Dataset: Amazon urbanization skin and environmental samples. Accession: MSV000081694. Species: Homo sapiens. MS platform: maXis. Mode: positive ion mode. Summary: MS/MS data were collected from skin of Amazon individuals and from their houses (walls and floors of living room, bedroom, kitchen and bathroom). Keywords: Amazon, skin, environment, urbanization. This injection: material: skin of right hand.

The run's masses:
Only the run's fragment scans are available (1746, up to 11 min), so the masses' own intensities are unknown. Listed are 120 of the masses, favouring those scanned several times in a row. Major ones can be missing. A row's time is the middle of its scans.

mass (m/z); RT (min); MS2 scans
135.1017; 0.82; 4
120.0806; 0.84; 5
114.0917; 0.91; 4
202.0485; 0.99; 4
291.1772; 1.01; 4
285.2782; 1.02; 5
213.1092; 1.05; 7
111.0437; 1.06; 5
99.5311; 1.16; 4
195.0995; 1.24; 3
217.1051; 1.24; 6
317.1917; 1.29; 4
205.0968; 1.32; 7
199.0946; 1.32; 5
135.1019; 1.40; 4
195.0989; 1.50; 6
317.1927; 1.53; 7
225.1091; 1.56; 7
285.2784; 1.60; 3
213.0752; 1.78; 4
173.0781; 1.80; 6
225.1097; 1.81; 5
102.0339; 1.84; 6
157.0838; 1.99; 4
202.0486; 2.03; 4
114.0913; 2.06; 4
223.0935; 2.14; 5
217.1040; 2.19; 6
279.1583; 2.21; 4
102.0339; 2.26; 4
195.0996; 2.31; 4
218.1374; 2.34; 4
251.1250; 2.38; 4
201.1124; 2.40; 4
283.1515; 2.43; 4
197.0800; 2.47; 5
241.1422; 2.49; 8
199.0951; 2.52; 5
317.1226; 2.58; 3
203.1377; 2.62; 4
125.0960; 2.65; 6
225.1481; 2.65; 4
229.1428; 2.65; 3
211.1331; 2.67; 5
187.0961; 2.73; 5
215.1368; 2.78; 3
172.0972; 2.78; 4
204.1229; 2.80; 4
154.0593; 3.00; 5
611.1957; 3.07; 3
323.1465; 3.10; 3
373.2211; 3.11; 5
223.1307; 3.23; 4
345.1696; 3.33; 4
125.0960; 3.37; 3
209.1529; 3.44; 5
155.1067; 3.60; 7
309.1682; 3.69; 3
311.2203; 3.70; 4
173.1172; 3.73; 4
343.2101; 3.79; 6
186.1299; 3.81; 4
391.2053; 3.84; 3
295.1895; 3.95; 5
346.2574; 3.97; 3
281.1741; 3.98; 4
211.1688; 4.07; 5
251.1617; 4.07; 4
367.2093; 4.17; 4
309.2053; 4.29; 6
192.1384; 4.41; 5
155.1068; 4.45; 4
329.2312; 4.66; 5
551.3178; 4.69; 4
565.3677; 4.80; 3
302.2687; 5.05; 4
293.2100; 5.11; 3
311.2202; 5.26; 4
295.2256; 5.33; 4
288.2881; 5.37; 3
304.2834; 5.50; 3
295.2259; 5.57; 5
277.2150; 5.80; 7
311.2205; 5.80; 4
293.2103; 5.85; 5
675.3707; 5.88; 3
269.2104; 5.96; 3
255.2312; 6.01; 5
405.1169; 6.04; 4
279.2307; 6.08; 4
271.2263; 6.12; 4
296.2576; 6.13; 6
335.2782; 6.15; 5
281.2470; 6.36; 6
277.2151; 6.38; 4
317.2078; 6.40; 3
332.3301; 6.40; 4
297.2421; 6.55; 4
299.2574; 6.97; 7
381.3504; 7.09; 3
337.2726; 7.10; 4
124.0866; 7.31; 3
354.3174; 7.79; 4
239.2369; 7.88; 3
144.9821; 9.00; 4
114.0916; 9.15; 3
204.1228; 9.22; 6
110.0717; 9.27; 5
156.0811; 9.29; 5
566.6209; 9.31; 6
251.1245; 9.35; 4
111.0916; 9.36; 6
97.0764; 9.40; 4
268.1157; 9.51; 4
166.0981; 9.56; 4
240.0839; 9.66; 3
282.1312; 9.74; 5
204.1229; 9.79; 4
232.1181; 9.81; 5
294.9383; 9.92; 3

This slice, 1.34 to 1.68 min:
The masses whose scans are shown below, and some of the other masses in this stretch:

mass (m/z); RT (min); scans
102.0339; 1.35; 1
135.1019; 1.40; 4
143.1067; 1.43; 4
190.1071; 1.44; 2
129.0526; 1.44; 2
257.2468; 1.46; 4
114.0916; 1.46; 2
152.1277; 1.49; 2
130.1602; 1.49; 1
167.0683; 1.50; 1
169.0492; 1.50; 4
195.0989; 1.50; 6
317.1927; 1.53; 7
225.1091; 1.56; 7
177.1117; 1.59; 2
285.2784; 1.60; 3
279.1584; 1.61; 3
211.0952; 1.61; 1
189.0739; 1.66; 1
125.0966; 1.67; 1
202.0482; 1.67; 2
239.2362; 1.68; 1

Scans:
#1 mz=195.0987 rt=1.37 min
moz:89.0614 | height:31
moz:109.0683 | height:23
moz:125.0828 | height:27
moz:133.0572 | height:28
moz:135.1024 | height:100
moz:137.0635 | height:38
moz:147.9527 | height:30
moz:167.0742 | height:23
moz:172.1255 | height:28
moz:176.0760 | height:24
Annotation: Unassigned.

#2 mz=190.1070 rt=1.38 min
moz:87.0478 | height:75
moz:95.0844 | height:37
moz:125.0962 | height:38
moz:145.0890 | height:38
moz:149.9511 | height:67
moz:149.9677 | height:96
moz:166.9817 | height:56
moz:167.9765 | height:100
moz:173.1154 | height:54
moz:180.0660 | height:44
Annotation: Best ion formula, uncertain: C8H16NO4+. A better scan would help confirm this. Some main peaks are unassigned, so the spectrum may be mixed.

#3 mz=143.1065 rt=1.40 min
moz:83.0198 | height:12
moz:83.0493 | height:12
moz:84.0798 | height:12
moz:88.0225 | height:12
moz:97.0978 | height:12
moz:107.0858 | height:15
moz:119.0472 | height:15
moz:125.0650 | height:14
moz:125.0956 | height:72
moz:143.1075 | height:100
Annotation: Precursor loses H2O to 125.0956, 2 H2O to 107.0858.

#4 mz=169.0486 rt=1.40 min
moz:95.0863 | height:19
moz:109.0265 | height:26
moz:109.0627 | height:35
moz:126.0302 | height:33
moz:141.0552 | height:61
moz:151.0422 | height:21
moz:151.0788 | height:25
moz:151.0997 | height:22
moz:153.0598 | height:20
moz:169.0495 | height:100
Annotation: Best ion formula, uncertain: C8H9O4+. A better scan would help confirm this. Some main peaks are unassigned, so the spectrum may be mixed.

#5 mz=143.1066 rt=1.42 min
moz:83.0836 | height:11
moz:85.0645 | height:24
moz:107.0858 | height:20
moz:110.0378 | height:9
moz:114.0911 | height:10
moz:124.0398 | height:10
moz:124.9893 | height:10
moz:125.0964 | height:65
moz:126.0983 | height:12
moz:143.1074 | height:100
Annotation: The ion is C8H15O2+. A better scan would help confirm this.
Fragment ions:
- 85.0645: C5H9O+
- 107.0858: C8H11+
- 125.0964: C8H13O+
- 143.1074: C8H15O2+ (precursor)
Ranked candidates for C8H14O2 [M+H]+:
- CCCC1CCCC(=O)O1, p=20%
- 4,6-dimethyloxepan-2-one, CC1COC(=O)CC(C)C1, p=12%
- gamma-Octanolactone, CCCCC1CCC(=O)O1, p=5%
- other, p=63%

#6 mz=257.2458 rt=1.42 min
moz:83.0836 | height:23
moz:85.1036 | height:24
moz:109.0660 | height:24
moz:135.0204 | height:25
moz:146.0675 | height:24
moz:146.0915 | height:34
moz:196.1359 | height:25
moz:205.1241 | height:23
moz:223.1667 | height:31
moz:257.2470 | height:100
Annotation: Best ion formula, uncertain: C16H33O2+. A better scan would help confirm this. Some main peaks are unassigned, so the spectrum may be mixed.

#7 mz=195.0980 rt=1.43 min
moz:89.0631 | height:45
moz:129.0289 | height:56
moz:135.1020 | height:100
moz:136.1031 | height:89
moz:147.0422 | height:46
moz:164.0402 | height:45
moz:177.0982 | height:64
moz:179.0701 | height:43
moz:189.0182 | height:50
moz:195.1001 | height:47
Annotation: Unassigned.

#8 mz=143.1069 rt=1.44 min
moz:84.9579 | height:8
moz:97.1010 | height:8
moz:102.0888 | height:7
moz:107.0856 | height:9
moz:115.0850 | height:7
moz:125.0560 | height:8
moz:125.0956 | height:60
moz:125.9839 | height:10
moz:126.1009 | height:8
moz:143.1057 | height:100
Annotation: C8H15O2+; most likely C8H14O2 as [M+H]+. No structure assigned. Likely class: Lactones.
Fragment ions:
- 97.1010: C7H13+
- 107.0856: C8H11+
- 125.0956: C8H13O+
- 143.1057: C8H15O2+ (precursor)
Ranked candidates for C8H14O2 [M+H]+:
- CCCC1CCCC(=O)O1, p=29%
- gamma-Octanolactone, CCCCC1CCC(=O)O1, p=6%
- 4,5,6-trimethyloxan-2-one, CC1CC(=O)OC(C)C1C, p=4%
- other, p=61%

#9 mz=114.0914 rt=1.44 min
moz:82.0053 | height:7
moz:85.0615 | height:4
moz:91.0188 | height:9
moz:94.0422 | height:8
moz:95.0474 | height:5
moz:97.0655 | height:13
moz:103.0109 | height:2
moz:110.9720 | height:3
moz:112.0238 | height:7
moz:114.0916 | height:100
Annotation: The ion is C6H12NO+.

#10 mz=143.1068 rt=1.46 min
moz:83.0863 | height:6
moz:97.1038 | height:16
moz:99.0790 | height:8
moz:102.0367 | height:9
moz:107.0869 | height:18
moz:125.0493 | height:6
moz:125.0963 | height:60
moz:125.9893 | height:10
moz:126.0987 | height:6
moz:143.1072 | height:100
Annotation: The ion is C8H15O2+.

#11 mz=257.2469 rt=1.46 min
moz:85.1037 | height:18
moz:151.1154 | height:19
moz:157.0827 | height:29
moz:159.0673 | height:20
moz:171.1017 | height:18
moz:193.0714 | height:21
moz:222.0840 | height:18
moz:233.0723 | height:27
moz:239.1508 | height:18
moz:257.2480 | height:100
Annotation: Best ion formula, uncertain: C16H33O2+. A better scan would help confirm this. Some main peaks are unassigned, so the spectrum may be mixed.

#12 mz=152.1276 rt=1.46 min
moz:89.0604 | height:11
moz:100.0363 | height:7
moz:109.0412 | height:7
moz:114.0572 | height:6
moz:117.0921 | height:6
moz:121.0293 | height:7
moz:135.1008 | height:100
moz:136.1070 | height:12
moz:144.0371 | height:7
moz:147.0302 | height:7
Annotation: Best ion formula, uncertain: C6H18NO3+.
Fragment ions:
- 89.0604: C4H9O2+
- 117.0921: C6H13O2+
- 135.1008: C6H15O3+

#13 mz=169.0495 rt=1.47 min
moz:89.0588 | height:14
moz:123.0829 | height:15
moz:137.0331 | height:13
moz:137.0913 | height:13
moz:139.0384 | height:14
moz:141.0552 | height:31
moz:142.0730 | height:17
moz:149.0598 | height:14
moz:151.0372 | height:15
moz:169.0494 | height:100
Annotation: C8H9O4+; most likely C8H8O4 as [M+H]+. No structure assigned.

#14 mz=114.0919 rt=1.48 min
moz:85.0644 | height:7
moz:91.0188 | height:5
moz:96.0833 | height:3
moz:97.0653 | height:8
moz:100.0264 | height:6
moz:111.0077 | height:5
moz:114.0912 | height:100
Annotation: The ion is C6H12NO+.

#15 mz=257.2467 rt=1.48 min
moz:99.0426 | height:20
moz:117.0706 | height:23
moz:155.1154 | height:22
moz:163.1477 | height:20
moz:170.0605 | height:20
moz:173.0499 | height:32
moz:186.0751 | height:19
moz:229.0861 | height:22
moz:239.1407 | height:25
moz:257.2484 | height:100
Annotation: Best ion formula, uncertain: C16H33O2+. A better scan would help confirm this. Some main peaks are unassigned, so the spectrum may be mixed.

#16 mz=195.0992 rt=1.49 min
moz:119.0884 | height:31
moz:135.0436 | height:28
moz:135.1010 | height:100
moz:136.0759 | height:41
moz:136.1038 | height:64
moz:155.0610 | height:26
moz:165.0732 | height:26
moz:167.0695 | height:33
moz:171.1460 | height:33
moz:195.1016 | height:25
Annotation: Best ion formula, uncertain: C9H16NaO3+. Some main peaks are unassigned, so the spectrum may be mixed.

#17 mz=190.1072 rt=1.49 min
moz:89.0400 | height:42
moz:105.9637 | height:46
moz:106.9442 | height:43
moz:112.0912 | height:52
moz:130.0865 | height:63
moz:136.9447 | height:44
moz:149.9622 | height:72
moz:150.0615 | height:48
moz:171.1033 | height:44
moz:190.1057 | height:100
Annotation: Precursor loses C2H4O2 to 130.0865.

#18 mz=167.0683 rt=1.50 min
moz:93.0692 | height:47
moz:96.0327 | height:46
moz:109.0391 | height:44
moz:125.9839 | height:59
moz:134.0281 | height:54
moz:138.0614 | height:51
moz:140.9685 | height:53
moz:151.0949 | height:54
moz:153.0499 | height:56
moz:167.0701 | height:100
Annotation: By mass alone: 109.0391 C5H5N2O+, 93.0692 C7H9+.

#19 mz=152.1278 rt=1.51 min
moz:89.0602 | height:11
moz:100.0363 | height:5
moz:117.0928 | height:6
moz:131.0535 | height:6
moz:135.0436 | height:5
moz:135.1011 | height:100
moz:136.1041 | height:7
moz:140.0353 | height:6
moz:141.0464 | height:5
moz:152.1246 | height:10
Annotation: C6H18NO3+; most likely C6H14O3 as [M+NH4]+. No structure assigned.
Fragment ions:
- 89.0602: C4H9O2+
- 135.1011: C6H15O3+
Ranked candidates for C6H14O3 [M+NH4]+:
- 1,1'-oxydi-2-propanol, CC(O)COCC(C)O, p=17%
- poly(propylene glycol) macromolecule, CC(O)COC(C)CO, p=12%
- 3-(3-hydroxypropoxy)propan-1-ol, OCCCOCCCO, p=7%
- other, p=64%

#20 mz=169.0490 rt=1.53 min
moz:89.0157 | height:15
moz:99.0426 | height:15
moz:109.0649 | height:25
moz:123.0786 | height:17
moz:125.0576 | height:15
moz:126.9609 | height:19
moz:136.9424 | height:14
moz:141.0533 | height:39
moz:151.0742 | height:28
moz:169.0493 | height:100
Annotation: Best ion formula, uncertain: C8H9O4+. Some main peaks are unassigned, so the spectrum may be mixed.

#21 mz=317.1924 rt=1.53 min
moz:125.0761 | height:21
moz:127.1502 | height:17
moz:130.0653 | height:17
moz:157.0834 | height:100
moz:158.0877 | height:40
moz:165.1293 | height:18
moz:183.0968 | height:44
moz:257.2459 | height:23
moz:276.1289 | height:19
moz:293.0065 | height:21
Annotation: Not annotated.

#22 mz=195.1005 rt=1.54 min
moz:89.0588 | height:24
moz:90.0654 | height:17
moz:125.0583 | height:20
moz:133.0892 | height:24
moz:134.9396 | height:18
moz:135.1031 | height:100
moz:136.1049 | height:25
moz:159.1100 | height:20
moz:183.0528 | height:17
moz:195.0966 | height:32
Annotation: Best ion formula, uncertain: C11H15O3+. The call may need more than this one scan. Some main peaks are unassigned, so the spectrum may be mixed.

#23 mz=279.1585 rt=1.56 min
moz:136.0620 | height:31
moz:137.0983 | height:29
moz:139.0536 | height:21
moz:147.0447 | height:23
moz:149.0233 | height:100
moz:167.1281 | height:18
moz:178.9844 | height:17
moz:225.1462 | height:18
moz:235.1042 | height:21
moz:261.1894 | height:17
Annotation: C16H23O4+; most likely C16H22O4 as [M+H]+. No structure assigned. Some main peaks are unassigned, so the spectrum may be mixed.

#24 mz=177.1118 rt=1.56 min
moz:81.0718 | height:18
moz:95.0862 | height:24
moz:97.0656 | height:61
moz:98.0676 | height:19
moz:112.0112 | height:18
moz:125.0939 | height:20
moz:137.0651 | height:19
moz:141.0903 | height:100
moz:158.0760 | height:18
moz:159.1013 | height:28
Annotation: C8H17O4+; most likely C8H16O4 as [M+H]+. No structure assigned.

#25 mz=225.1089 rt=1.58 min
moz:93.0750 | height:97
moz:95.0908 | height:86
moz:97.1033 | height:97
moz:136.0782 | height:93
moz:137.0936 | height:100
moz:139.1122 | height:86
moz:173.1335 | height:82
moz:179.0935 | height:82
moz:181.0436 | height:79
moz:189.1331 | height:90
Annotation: Precursor loses HCl to 189.1331. By mass alone: 139.1122 C9H15O+.

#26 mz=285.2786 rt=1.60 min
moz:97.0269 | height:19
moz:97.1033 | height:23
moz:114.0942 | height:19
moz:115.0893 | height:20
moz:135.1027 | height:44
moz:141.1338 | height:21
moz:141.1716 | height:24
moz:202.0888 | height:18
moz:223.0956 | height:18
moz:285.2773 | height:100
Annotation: Best ion formula, uncertain: C18H37O2+. Some main peaks are unassigned, so the spectrum may be mixed.

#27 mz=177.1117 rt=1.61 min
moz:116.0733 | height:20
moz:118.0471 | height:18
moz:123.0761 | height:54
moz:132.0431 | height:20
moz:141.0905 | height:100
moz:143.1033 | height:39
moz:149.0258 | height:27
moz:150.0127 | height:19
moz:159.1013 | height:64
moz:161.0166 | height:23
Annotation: The ion is C8H17O4+. Some main peaks are unassigned, so the spectrum may be mixed.

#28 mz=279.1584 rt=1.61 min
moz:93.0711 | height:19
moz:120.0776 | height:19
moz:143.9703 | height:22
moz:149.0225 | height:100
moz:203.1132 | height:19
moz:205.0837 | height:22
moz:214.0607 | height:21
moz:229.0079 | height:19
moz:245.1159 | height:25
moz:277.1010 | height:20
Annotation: C16H23O4+; most likely C16H22O4 as [M+H]+. No structure assigned. Some main peaks are unassigned, so the spectrum may be mixed.

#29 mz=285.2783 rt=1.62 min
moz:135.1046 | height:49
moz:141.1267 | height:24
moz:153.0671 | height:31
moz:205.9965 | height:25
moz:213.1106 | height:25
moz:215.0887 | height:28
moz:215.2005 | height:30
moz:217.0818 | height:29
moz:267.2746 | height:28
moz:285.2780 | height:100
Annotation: Best ion formula, uncertain: C18H37O2+. Some main peaks are unassigned, so the spectrum may be mixed.

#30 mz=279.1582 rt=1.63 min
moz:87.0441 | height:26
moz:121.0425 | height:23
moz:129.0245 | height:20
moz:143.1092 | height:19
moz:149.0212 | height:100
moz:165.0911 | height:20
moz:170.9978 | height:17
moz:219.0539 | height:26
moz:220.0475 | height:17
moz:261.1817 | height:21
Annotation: Best ion formula, uncertain: C16H23O4+. A better scan would help confirm this. Some main peaks are unassigned, so the spectrum may be mixed.

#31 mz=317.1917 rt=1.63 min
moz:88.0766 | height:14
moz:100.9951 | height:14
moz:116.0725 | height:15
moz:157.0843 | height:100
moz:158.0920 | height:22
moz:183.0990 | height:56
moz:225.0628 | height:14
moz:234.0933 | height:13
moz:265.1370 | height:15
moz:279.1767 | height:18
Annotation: By mass alone: 88.0766 C4H10NO+.

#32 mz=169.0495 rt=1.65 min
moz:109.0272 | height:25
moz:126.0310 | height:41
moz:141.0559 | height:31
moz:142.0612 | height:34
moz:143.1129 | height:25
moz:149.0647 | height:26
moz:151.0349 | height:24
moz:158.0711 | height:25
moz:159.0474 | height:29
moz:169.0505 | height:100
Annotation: The ion is C8H9O4+. Some main peaks are unassigned, so the spectrum may be mixed.

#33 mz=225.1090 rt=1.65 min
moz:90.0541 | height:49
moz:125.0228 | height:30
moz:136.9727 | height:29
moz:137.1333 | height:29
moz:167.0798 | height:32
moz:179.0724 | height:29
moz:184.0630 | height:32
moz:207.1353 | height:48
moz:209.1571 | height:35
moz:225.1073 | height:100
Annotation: By mass alone: 90.0541 C3H8NO2+.

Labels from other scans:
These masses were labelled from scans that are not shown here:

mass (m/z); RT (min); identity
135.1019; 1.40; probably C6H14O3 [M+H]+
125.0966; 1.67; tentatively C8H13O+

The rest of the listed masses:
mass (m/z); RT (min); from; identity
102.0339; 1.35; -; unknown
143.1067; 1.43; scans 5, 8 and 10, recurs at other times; probably C8H14O2 [M+H]+ (perhaps background, or a peak's tail)
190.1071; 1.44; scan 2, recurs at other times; tentatively C8H16NO4+ (the spectrum may be mixed) (perhaps background, or a peak's tail)
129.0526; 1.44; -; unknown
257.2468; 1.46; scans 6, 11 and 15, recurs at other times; tentatively C16H33O2+ (the spectrum may be mixed) (perhaps background, or a peak's tail)
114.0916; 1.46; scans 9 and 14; probably C6H12NO+
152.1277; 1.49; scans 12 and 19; probably C6H14O3 [M+NH4]+
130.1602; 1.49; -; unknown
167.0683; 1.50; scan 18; unknown
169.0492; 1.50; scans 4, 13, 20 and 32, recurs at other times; probably C8H8O4 [M+H]+ (perhaps background, or a peak's tail)
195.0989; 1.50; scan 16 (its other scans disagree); tentatively C9H16NaO3+ (the spectrum may be mixed)
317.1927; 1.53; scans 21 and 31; unknown
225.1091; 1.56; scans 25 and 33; unknown
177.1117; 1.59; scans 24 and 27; probably C8H16O4 [M+H]+
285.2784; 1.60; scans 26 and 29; tentatively C18H37O2+ (the spectrum may be mixed)
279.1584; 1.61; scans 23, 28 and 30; probably C16H22O4 [M+H]+ (the spectrum may be mixed)
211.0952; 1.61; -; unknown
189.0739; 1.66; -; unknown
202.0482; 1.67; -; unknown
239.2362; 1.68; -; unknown